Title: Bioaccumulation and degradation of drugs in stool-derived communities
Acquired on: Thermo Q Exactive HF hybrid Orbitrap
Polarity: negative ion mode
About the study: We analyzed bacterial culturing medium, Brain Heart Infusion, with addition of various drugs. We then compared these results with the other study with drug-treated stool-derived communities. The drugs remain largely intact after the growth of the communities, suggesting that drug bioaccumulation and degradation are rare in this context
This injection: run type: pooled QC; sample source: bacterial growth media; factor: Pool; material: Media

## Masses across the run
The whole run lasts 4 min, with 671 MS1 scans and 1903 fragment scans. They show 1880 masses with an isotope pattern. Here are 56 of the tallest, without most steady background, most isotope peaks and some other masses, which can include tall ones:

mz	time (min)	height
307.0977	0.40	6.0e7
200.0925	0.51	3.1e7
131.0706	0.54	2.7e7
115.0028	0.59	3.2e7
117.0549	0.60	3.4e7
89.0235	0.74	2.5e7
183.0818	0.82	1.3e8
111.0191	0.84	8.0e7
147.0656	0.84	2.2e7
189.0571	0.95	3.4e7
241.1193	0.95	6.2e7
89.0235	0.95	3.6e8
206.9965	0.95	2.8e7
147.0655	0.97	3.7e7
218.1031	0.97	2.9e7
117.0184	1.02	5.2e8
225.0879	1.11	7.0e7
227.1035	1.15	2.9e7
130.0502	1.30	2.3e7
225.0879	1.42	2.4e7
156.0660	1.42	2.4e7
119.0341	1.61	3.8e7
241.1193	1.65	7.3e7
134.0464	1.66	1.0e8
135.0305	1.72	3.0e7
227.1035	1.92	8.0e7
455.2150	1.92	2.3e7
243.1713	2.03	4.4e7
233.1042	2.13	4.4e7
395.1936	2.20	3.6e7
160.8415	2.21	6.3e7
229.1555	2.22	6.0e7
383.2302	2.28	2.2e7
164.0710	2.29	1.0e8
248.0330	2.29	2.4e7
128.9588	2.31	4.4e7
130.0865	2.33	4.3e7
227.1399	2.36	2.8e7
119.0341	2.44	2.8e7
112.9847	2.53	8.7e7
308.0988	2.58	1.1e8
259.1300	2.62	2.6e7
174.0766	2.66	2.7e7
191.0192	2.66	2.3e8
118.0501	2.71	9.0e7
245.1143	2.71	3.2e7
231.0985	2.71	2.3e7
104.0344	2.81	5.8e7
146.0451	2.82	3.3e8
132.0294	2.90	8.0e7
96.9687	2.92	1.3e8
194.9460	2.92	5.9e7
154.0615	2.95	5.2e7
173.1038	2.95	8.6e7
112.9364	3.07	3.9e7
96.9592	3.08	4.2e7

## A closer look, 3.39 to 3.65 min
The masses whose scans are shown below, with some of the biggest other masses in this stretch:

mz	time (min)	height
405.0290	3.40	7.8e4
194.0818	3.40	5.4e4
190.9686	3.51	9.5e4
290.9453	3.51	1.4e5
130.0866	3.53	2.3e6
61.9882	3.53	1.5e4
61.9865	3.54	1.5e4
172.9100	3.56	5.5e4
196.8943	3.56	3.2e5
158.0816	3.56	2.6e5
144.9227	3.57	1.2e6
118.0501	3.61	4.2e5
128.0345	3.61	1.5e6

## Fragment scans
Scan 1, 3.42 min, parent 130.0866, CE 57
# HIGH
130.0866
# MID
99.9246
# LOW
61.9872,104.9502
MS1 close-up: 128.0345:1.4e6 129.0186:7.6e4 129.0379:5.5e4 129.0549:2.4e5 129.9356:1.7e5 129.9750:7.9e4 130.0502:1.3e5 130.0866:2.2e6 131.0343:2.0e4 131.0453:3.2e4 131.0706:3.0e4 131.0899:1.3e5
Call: Tentative composition C6H12NO2-. A better scan would help confirm this.

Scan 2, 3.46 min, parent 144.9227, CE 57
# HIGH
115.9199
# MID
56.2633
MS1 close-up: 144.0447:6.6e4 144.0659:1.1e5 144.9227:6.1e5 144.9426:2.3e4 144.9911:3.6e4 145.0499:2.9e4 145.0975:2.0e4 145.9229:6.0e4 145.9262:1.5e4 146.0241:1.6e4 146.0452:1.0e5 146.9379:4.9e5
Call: Likely iron adduct ion: FeC2HO4-. A better scan would help confirm this.

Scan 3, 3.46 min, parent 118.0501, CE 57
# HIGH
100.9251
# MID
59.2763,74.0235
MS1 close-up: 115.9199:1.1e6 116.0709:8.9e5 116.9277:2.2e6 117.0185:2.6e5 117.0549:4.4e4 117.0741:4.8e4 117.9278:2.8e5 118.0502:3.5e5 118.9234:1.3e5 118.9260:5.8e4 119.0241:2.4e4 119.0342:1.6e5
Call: Composition C4H8NO3-; not identified further. A better scan would help confirm this. The spectrum may be mixed.

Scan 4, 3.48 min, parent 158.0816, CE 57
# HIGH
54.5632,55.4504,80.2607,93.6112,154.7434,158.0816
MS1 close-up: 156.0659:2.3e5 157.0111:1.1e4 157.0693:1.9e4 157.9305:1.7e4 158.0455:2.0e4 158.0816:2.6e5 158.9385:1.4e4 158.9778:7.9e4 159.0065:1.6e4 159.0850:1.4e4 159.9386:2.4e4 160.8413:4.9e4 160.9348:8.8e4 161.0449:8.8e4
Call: Tentative composition C7H12NO3-. A better scan would help confirm this. Much of the strong signal is not assigned to this ion.

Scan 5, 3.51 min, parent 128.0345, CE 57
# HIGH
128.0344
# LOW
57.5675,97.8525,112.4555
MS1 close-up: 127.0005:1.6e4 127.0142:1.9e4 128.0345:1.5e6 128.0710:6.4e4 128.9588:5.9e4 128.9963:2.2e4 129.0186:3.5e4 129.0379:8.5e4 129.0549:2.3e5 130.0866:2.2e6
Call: Tentative composition C5H6NO3-. A better scan would help confirm this.

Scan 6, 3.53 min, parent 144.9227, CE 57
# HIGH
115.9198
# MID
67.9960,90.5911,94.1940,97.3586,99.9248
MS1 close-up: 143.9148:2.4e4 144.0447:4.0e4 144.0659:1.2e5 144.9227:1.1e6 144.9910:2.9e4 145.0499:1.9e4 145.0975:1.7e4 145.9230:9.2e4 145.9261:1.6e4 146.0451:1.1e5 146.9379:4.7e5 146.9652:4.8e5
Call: Likely iron adduct ion: FeC2HO4-. A better scan would help confirm this.

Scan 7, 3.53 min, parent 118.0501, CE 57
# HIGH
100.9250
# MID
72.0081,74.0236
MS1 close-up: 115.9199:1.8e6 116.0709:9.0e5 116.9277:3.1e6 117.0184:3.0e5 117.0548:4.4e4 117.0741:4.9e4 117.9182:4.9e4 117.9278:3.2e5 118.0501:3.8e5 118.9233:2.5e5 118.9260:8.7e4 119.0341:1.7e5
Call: Composition C4H8NO3-; not identified further. The spectrum may be mixed.

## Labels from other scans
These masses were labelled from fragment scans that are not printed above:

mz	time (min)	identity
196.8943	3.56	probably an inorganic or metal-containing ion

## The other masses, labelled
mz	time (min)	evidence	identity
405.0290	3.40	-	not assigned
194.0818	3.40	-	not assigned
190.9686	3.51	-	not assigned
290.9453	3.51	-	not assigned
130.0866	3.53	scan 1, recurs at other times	tentatively C6H12NO2- (perhaps background, or a peak's tail)
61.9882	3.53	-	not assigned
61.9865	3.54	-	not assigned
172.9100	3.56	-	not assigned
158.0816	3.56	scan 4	tentatively C7H12NO3- (the spectrum may be mixed)
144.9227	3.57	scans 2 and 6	probably an iron adduct ion
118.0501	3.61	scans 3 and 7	probably C4H8NO3- (the spectrum may be mixed)
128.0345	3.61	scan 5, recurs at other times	tentatively C5H6NO3- (perhaps background, or a peak's tail)